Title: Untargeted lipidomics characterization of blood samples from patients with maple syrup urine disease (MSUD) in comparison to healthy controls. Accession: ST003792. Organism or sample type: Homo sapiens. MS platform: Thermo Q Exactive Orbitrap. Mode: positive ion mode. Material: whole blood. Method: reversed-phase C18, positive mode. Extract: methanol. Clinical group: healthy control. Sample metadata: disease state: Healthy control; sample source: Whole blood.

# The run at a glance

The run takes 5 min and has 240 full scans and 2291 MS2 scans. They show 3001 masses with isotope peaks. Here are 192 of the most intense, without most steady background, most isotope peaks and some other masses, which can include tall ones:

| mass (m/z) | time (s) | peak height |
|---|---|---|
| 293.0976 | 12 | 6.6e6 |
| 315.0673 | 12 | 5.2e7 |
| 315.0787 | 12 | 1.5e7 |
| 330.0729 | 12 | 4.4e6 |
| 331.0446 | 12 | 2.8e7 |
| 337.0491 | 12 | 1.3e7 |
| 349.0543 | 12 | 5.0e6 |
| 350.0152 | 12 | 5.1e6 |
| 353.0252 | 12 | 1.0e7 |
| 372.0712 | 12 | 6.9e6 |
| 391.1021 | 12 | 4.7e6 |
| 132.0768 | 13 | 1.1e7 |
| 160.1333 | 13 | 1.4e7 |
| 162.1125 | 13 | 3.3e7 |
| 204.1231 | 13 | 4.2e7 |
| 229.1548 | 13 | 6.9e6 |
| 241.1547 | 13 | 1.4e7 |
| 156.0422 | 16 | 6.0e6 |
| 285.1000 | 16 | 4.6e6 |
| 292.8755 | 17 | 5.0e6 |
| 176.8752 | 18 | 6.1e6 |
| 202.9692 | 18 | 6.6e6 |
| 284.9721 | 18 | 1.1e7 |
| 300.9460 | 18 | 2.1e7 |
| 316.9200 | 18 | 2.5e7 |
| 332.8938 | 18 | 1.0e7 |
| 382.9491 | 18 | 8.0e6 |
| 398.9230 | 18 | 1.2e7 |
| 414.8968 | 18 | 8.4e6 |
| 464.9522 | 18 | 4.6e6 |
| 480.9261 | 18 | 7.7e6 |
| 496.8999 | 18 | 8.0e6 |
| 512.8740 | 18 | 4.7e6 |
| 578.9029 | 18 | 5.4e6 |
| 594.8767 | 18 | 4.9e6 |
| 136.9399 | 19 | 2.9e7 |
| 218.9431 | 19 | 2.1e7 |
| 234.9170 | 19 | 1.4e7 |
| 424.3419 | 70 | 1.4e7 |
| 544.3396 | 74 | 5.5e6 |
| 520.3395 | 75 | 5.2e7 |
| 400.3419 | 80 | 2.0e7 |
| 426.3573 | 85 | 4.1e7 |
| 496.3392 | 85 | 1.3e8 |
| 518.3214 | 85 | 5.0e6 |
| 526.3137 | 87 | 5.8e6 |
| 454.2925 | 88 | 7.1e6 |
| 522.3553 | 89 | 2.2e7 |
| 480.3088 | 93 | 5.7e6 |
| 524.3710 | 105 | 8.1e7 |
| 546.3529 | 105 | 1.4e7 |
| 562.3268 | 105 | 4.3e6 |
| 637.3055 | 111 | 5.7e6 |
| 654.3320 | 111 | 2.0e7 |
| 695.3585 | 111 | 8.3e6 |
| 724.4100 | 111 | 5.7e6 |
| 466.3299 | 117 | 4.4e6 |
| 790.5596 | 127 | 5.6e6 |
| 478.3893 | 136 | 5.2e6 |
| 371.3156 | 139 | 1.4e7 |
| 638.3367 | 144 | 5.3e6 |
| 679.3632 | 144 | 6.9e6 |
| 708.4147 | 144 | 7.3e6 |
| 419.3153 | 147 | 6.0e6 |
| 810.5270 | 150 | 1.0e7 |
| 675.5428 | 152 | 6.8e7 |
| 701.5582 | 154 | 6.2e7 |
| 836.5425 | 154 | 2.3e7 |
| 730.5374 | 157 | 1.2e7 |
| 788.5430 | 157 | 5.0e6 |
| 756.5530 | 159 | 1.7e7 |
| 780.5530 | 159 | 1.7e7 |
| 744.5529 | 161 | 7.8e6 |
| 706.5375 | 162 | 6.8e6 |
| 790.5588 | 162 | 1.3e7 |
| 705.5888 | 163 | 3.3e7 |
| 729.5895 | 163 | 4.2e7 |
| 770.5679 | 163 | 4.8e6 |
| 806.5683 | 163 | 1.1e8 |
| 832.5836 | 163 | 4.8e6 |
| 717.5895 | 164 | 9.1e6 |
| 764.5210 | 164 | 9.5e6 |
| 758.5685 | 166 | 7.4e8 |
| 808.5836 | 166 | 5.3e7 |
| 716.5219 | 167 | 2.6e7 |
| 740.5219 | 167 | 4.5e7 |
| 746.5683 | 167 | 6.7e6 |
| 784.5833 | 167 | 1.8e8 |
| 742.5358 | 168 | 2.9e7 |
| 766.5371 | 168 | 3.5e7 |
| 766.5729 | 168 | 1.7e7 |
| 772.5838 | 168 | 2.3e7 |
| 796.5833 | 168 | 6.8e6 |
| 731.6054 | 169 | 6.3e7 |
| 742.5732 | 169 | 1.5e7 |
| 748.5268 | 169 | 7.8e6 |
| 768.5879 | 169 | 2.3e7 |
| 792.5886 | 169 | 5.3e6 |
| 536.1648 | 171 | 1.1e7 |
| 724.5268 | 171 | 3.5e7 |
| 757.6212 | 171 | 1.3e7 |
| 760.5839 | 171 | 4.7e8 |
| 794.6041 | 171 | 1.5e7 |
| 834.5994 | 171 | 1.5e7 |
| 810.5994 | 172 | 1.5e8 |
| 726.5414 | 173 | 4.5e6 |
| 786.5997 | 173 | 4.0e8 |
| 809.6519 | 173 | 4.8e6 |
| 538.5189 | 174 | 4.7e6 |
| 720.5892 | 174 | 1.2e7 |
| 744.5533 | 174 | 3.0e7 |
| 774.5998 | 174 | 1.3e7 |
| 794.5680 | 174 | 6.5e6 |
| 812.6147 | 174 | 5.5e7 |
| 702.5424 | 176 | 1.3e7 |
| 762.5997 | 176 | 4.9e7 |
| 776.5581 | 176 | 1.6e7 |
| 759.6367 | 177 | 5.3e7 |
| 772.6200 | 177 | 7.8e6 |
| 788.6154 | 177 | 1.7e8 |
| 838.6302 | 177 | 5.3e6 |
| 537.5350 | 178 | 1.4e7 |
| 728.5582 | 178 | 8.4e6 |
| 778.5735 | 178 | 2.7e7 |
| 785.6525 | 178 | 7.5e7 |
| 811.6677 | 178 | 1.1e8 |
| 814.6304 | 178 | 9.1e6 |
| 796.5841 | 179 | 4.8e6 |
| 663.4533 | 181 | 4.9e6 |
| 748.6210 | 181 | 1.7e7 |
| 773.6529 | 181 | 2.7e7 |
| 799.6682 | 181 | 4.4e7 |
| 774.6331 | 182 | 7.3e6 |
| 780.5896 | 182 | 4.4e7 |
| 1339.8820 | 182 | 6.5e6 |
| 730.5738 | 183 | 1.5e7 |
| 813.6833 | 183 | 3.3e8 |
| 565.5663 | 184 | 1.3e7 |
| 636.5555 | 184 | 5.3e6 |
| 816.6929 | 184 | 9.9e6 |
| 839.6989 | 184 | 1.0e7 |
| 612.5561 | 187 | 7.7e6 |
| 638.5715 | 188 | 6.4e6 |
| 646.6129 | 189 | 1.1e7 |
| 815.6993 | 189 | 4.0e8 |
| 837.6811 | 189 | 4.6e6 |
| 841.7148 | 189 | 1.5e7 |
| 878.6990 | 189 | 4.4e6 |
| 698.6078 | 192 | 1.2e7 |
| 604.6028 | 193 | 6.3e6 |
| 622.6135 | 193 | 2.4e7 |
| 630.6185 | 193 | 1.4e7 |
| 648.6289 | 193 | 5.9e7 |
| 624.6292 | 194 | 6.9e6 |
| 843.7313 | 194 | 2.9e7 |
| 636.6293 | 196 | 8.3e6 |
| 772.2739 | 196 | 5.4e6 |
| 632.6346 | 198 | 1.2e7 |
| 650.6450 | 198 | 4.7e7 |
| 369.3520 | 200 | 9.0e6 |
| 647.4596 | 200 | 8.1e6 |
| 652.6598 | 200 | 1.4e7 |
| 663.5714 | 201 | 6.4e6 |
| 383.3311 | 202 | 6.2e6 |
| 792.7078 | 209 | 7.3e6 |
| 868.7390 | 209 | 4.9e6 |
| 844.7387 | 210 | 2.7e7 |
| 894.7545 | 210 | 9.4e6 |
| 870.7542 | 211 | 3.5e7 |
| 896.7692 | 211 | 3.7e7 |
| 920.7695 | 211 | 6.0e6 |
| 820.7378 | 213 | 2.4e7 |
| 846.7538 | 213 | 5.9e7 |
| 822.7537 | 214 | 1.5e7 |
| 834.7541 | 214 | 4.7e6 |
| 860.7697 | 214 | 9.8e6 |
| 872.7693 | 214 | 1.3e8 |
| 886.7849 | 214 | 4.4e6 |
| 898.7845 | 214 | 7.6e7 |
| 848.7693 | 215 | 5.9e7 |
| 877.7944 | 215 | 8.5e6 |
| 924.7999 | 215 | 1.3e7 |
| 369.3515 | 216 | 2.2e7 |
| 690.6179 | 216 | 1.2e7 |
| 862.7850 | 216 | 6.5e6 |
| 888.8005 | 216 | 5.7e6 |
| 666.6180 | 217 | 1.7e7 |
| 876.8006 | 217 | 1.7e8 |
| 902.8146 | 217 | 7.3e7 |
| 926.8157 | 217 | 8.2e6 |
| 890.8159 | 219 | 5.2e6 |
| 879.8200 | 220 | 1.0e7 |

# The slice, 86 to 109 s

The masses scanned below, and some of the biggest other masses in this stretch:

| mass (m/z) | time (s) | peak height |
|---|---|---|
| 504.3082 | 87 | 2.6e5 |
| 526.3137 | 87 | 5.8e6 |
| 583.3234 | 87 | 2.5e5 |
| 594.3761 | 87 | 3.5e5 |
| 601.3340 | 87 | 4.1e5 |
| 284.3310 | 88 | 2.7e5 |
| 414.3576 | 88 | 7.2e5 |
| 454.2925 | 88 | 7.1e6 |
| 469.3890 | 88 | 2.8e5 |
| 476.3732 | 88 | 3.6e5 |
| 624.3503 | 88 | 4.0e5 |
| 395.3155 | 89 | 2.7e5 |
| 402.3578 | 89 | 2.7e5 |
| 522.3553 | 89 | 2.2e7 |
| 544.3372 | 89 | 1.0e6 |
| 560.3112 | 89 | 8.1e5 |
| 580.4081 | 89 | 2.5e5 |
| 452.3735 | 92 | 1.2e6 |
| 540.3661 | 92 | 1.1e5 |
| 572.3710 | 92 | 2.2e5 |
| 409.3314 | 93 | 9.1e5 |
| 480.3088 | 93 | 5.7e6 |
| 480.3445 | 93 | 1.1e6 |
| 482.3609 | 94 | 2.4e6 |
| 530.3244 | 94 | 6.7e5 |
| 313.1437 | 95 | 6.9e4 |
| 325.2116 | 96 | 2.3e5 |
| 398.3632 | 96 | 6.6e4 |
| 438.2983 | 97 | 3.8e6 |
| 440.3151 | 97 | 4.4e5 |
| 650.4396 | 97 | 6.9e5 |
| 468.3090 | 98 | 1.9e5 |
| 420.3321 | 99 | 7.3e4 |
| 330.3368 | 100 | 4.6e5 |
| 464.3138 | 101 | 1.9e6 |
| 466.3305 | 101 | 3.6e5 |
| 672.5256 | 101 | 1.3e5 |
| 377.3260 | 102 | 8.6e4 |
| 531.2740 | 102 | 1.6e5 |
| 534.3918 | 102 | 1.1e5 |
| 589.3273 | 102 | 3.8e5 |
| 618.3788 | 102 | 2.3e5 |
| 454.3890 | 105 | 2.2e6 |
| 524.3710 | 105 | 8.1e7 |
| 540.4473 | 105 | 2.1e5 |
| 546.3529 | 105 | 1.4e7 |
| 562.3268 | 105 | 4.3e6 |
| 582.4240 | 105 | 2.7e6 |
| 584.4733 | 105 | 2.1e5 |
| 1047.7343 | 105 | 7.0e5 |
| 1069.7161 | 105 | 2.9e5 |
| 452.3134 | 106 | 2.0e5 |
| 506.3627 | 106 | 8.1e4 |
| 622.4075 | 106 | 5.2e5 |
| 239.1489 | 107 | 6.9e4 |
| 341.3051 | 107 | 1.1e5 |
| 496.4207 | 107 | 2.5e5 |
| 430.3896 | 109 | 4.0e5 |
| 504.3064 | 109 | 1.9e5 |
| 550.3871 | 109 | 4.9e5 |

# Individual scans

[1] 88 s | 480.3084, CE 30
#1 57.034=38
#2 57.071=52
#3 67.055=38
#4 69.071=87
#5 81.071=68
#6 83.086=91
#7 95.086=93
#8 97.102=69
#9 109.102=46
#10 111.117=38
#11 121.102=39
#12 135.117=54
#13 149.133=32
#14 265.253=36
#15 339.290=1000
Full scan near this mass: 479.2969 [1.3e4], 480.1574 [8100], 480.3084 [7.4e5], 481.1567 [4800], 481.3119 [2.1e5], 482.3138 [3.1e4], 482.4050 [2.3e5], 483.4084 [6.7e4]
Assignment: [M+H]+ of LPE 18:1, C23H46NO7P (rule-based lipid annotation).
Annotated peaks:
- 135.117 C10H15+
- 109.102 C8H13+
- 97.102 C7H13+
- 95.086 C7H11+
- 83.086 C6H11+
- 81.071 C6H9+
- 69.071 C5H9+
- 57.071 C4H9+

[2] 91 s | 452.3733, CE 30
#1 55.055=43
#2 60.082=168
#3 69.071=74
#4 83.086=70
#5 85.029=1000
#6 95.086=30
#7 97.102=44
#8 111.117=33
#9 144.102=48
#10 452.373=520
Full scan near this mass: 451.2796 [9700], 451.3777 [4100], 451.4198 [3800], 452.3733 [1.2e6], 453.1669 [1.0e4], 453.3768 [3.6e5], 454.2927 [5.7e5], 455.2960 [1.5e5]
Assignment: Composition C27H50NO4+; not identified further. (p = 1.00). Class: Fatty Acyls.
Annotated peaks:
- 452.373 C27H50NO4+ (precursor)
- 144.102 C7H14NO2+
- 97.102 C7H13+
- 85.029 C4H5O2+
- 83.086 C6H11+
- 69.071 C5H9+
- 60.082 C3H10N+
- 55.055 C4H7+

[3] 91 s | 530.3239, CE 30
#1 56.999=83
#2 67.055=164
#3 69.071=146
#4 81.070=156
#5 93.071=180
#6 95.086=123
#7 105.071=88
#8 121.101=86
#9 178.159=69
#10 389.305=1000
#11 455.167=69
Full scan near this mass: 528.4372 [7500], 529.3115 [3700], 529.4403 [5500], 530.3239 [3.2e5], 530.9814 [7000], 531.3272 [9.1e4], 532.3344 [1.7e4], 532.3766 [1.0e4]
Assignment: LPE 22:4, C27H48NO7P, [M+H]+; lysophosphatidylethanolamine by its class-specific fragments.
Annotated peaks:
- 121.101 C9H13+
- 105.071 C8H9+
- 95.086 C7H11+
- 93.071 C7H9+
- 81.070 C6H9+
- 69.071 C5H9+
- 67.055 C5H7+

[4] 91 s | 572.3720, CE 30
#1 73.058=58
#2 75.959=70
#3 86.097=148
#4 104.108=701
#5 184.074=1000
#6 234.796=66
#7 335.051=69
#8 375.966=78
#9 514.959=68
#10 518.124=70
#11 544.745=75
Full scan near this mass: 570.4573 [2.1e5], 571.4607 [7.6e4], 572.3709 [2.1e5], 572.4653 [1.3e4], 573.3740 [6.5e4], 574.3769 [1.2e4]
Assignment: [M+H]+ of LPC 22:4, C30H54NO7P (rule-based lipid annotation).
Annotated peaks:
- 184.074 C5H15NO4P+
- 104.108 C5H14NO+
- 86.097 C5H12N+

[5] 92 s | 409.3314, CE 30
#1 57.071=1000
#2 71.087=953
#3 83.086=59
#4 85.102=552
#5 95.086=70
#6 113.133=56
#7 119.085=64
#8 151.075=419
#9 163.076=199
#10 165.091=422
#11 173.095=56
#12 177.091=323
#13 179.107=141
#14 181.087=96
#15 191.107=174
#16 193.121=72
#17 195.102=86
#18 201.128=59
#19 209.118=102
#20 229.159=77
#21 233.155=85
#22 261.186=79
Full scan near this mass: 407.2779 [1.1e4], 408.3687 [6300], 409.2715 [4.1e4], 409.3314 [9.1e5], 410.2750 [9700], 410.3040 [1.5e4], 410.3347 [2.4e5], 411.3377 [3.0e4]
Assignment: Composition C25H45O4+; not identified further. Another ion of the same compound would help confirm this. (p = 0.94).
Annotated peaks:
- 209.118 C12H17O3+
- 201.128 C14H17O+
- 195.102 C11H15O3+
- 191.107 C12H15O2+
- 181.087 C10H13O3+
- 179.107 C11H15O2+
- 177.091 C11H13O2+
- 165.091 C10H13O2+
- 163.076 C10H11O2+
- 151.075 C9H11O2+
- 119.085 C9H11+
- 113.133 C8H17+
- 95.086 C7H11+
- 85.102 C6H13+
- 83.086 C6H11+
- 71.087 C5H11+
- 57.071 C4H9+

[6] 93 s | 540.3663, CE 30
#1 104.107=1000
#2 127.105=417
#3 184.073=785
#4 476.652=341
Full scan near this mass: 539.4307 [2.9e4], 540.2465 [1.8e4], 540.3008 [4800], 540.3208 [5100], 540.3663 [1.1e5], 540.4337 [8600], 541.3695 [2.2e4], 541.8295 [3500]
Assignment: Composition C26H55NO8P+; not identified further. (p = 0.98). Class: Glycerophospholipids.
Annotated peaks:
- 184.073 C5H15NO4P+
- 104.107 C5H14NO+

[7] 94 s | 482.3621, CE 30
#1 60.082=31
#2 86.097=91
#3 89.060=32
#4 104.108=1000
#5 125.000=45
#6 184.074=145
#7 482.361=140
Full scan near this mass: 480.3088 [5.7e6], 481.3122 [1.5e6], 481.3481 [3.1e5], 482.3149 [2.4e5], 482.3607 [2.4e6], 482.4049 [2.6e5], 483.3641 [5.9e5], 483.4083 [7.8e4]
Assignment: [M+H]+ of LPC O-16:0, C24H52NO6P; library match, given at the level the spectrum supports.
Annotated peaks:
- 482.361 C24H53NO6P+ (precursor)
- 184.074 C5H15NO4P+
- 125.000 C2H6O4P+
- 104.108 C5H14NO+
- 86.097 C5H12N+
- 60.082 C3H10N+

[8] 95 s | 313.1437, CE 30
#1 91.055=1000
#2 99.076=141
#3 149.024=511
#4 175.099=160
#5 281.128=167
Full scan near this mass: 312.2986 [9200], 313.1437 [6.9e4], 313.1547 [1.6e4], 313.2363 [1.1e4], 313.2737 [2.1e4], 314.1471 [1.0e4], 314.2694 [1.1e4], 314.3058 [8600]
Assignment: Benzyl butyl phthalate, CCCCOC(=O)c1ccccc1C(=O)OCc1ccccc1 or a close isomer (C19H20O4, [M+H]+). (p = 0.92).
Annotated peaks:
- 149.024 C8H5O3+
- 91.055 C7H7+

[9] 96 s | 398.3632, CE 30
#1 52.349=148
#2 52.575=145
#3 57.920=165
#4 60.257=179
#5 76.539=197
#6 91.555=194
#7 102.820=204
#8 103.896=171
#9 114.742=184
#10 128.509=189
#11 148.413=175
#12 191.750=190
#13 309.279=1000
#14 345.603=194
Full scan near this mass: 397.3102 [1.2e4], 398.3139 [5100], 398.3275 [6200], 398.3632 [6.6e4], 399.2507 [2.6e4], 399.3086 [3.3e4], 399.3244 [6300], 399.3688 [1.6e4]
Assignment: Tentative composition C24H48NO3+. Some main peaks are unassigned, so the spectrum may be mixed.

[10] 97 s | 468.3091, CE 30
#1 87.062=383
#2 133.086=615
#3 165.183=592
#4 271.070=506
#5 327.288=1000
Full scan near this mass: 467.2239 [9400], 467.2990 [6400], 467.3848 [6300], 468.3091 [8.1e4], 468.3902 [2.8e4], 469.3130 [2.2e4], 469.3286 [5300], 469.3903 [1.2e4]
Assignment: Tentative composition C22H47NO7P+.

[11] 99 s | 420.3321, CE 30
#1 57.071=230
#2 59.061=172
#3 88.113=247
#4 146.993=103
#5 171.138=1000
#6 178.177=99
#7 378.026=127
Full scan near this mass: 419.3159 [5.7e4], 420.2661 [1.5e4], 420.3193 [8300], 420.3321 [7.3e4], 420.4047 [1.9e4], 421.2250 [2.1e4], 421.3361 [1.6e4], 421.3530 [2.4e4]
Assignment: Composition C22H46NO6+; not identified further. (p = 0.99).
Annotated peaks:
- 171.138 C10H19O2+
- 57.071 C4H9+

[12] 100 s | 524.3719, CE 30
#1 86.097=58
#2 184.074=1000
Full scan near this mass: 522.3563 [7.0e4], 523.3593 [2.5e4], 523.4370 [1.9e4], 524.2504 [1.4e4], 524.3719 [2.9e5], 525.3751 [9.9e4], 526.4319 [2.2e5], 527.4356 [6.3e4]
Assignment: Composition C26H55NO7P+; not identified further. (p = 1.00). Class: Glycerophospholipids.
Annotated peaks:
- 184.074 C5H15NO4P+
- 86.097 C5H12N+

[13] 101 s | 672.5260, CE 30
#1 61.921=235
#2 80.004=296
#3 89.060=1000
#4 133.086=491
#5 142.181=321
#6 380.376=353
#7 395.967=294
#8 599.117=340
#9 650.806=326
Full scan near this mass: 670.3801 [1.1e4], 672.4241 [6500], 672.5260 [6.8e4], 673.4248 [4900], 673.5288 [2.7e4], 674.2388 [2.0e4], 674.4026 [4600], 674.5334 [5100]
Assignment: Tentative composition C34H74NO11+.

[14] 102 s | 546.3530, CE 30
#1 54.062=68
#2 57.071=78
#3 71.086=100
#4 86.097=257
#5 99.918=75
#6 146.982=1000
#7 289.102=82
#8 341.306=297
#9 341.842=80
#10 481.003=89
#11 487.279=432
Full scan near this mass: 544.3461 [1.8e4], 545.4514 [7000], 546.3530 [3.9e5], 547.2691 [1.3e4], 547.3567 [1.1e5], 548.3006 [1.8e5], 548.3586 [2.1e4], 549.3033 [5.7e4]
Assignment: Comes out with scan 12, and together they fit one molecule, C26H54NO7P, as [M+H]+ there and [M+Na]+ here. That would make the ion C26H54NNaO7P+.
Annotated peaks:
- 341.306 C21H41O3+
- 146.982 C2H5NaO4P+
- 86.097 C5H12N+
- 71.086 C5H11+
- 57.071 C4H9+

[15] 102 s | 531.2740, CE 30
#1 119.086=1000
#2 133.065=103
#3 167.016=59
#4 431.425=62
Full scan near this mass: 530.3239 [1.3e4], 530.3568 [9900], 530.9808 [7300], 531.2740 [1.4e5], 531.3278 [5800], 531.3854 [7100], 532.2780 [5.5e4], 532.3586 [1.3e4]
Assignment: Tentative composition C33H39O6+. (p = 0.59).
Annotated peaks:
- 133.065 C9H9O+
- 119.086 C9H11+

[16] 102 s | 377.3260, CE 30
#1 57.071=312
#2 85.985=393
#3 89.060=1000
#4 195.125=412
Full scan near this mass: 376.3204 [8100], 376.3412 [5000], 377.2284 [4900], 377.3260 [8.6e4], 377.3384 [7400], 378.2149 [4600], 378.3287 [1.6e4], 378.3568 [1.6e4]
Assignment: Composition C21H45O5+; not identified further. (p = 0.92).
Candidates for C21H44O5 [M+H]+, with the chance of each:
- 2-[2-[2-(2-tridecoxyethoxy)ethoxy]ethoxy]ethanol, CCCCCCCCCCCCCOCCOCCOCCOCCO: 0.35
- 2-[2-[2-[2-(11-methyldodecoxy)ethoxy]ethoxy]ethoxy]ethanol, CC(C)CCCCCCCCCCOCCOCCOCCOCCO: 0.10
- 2-[2-[2-(2-tridecan-6-yloxyethoxy)ethoxy]ethoxy]ethanol, CCCCCCCC(CCCCC)OCCOCCOCCOCCO: 0.06
- 2-[2-(2-hydroxyethoxy)ethoxy]-1-pentadecoxyethanol, CCCCCCCCCCCCCCCOC(O)COCCOCCO: 0.04
- 3-(2-methoxy-3-tetradecoxypropoxy)propane-1,2-diol, CCCCCCCCCCCCCCOCC(COCC(O)CO)OC: 0.03
- something else: 0.42
Annotated peaks:
- 195.125 C8H19O5+
- 57.071 C4H9+

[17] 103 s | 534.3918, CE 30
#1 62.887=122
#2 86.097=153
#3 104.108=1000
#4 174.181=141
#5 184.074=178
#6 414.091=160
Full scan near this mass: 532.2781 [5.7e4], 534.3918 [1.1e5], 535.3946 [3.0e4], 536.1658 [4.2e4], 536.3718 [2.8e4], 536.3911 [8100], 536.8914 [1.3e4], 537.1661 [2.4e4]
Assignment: Composition C28H57NO6P+; not identified further. (p = 0.99). Class: Glycerophospholipids.
Annotated peaks:
- 184.074 C5H15NO4P+
- 104.108 C5H14NO+
- 86.097 C5H12N+

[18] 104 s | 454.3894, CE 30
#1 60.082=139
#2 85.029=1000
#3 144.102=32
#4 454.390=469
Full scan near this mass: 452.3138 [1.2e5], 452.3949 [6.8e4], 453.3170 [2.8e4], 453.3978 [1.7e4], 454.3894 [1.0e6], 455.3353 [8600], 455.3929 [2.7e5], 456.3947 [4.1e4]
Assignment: Composition C27H52NO4+; not identified further. (p = 1.00).
Annotated peaks:
- 454.390 C27H52NO4+ (precursor)
- 85.029 C4H5O2+
- 60.082 C3H10N+

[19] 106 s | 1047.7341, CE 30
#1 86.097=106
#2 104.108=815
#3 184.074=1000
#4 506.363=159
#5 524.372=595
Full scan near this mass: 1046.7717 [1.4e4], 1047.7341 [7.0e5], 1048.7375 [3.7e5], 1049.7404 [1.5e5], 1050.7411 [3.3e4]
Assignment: Appears at about the same time as scan 14, and the two masses fit one molecule, C26H54NO7P, as [M+Na]+ there and [2M+H]+ here. The ion is then C52H109N2O14P2+.
Annotated peaks:
- 506.363 C26H53NO6P+
- 184.074 C5H15NO4P+
- 104.108 C5H14NO+
- 86.097 C5H12N+

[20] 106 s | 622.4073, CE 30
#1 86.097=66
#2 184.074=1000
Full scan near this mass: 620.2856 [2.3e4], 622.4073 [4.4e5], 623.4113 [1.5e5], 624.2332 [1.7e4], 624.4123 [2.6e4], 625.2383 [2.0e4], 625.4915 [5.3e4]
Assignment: C31H61NO9P+; most likely C31H61NO9P as [M]+. No structure assigned. (p = 0.94). Class: Glycerophospholipids.
Annotated peaks:
- 184.074 C5H15NO4P+
- 86.097 C5H12N+

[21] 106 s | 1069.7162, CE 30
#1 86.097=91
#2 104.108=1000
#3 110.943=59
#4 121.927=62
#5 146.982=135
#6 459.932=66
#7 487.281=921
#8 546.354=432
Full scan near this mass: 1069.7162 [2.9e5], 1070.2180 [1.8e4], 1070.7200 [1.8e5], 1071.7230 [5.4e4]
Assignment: Appears at about the same time as scan 14, and the two masses fit one molecule, C26H54NO7P, as [M+Na]+ there and [2M+Na]+ here. So this ion is probably C52H108N2NaO14P2+.
Annotated peaks:
- 146.982 C2H5NaO4P+
- 104.108 C5H14NO+
- 86.097 C5H12N+

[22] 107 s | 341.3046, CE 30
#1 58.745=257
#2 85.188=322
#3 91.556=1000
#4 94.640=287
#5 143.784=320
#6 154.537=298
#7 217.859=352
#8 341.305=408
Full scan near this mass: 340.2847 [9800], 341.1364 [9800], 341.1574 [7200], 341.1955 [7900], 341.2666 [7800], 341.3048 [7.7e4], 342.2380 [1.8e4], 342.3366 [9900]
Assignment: Composition C21H41O3+; not identified further. This scan alone may not settle the call. Some main peaks are unassigned, so the spectrum may be mixed.

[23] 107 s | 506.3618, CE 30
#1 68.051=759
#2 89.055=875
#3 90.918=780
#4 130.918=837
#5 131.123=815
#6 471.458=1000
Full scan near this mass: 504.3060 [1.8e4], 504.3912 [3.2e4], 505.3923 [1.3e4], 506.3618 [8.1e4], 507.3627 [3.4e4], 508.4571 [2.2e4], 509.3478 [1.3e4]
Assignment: Tentative composition C26H53NO6P+. This scan alone may not settle the call. Some main peaks are unassigned, so the spectrum may be mixed.

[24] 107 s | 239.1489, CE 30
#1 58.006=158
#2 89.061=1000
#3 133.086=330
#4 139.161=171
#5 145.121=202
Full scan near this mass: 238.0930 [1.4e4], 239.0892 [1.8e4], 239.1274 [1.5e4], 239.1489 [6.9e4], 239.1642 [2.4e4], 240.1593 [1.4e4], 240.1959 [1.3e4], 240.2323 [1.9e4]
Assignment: Tentatively pentaethylene glycol, OCCOCCOCCOCCOCCO (C10H22O6, [M+H]+). (p = 0.67) The spectrum may be mixed.
Candidates for C10H22O6 [M+H]+, with the chance of each:
- pentaethylene glycol, OCCOCCOCCOCCOCCO: 0.67
- something else: 0.33
Annotated peaks:
- 133.086 C6H13O3+
- 89.061 C4H9O2+

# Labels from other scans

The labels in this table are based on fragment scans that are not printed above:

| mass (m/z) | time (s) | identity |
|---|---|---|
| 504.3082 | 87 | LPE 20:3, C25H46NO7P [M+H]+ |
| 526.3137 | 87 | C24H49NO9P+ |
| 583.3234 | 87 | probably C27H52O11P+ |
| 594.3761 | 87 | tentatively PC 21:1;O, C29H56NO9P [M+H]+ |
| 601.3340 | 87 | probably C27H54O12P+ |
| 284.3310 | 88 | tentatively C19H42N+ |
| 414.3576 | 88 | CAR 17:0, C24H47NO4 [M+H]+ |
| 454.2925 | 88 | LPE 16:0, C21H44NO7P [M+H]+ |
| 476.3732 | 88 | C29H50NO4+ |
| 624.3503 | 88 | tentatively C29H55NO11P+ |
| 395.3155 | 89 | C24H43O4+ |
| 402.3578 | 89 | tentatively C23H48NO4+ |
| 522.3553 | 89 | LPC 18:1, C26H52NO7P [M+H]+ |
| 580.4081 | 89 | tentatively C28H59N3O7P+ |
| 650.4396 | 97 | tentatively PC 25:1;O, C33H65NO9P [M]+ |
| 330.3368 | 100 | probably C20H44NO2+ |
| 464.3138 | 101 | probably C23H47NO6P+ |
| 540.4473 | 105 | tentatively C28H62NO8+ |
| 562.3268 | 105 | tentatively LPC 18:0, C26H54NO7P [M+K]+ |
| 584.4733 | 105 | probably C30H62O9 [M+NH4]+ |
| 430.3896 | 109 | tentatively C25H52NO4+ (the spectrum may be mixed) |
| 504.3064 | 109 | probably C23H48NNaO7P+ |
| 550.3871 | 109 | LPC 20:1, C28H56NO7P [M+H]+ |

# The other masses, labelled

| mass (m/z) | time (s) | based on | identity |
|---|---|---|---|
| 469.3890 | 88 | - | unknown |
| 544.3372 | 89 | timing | probably [M+Na]+ of the molecule that gives 522.3553 (LPC 18:1) |
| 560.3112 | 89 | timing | probably [M+K]+ of the molecule that gives 522.3553 (LPC 18:1) |
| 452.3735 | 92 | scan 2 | C27H50NO4+ |
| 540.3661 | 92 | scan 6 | C26H55NO8P+ |
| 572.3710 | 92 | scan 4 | LPC 22:4, C30H54NO7P [M+H]+ |
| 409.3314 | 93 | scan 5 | probably C25H45O4+ |
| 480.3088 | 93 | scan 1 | LPE 18:1, C23H46NO7P [M+H]+ |
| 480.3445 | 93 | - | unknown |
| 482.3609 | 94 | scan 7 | putatively LPC O-16:0, C24H52NO6P [M+H]+ |
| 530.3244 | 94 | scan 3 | LPE 22:4, C27H48NO7P [M+H]+ |
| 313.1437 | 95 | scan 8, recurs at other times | Benzyl butyl phthalate or an isomer, C19H20O4 [M+H]+, usually a lab contaminant (perhaps background, or a peak's tail) |
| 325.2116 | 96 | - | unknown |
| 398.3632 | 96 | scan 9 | tentatively C24H48NO3+ (the spectrum may be mixed) |
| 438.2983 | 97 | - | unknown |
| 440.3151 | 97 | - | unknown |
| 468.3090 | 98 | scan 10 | tentatively C22H47NO7P+ |
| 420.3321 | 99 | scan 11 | C22H46NO6+ |
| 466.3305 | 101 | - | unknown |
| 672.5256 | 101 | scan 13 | tentatively C34H74NO11+ |
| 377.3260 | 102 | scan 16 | C21H45O5+ |
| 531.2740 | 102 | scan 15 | tentatively C33H39O6+ |
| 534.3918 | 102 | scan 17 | C28H57NO6P+ |
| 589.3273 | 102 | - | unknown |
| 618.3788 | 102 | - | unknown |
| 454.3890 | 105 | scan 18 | C27H52NO4+ |
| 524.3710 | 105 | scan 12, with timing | probably [M+H]+ of the molecule that gives 562.3268 (tentatively LPC 18:0) |
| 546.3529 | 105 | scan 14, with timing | probably [M+Na]+ of the molecule that gives 562.3268 (tentatively LPC 18:0) |
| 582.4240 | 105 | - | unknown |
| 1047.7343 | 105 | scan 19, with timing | probably [2M+H]+ of the molecule that gives 562.3268 (tentatively LPC 18:0) |
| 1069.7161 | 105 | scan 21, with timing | probably [2M+Na]+ of the molecule that gives 562.3268 (tentatively LPC 18:0) |
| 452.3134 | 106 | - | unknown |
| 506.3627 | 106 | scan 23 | tentatively C26H53NO6P+ (the spectrum may be mixed) |
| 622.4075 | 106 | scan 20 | probably C31H61NO9P [M]+ |
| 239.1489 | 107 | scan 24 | tentatively pentaethylene glycol, C10H22O6 [M+H]+ (the spectrum may be mixed), usually a lab contaminant |
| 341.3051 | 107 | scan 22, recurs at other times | probably C21H41O3+ (the spectrum may be mixed) (perhaps background, or a peak's tail) |
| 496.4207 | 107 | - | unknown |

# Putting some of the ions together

- At 89 s, 3 masses probably come from one molecule, LPC 18:1 (C26H52NO7P): 522.3553 [M+H]+, 544.3372 [M+Na]+ and 560.3112 [M+K]+.
- At 105 s, 5 masses probably come from one molecule, tentatively LPC 18:0 (C26H54NO7P): 562.3268 [M+K]+, 524.3710 [M+H]+, 546.3529 [M+Na]+, 1047.7343 [2M+H]+ and 1069.7161 [2M+Na]+.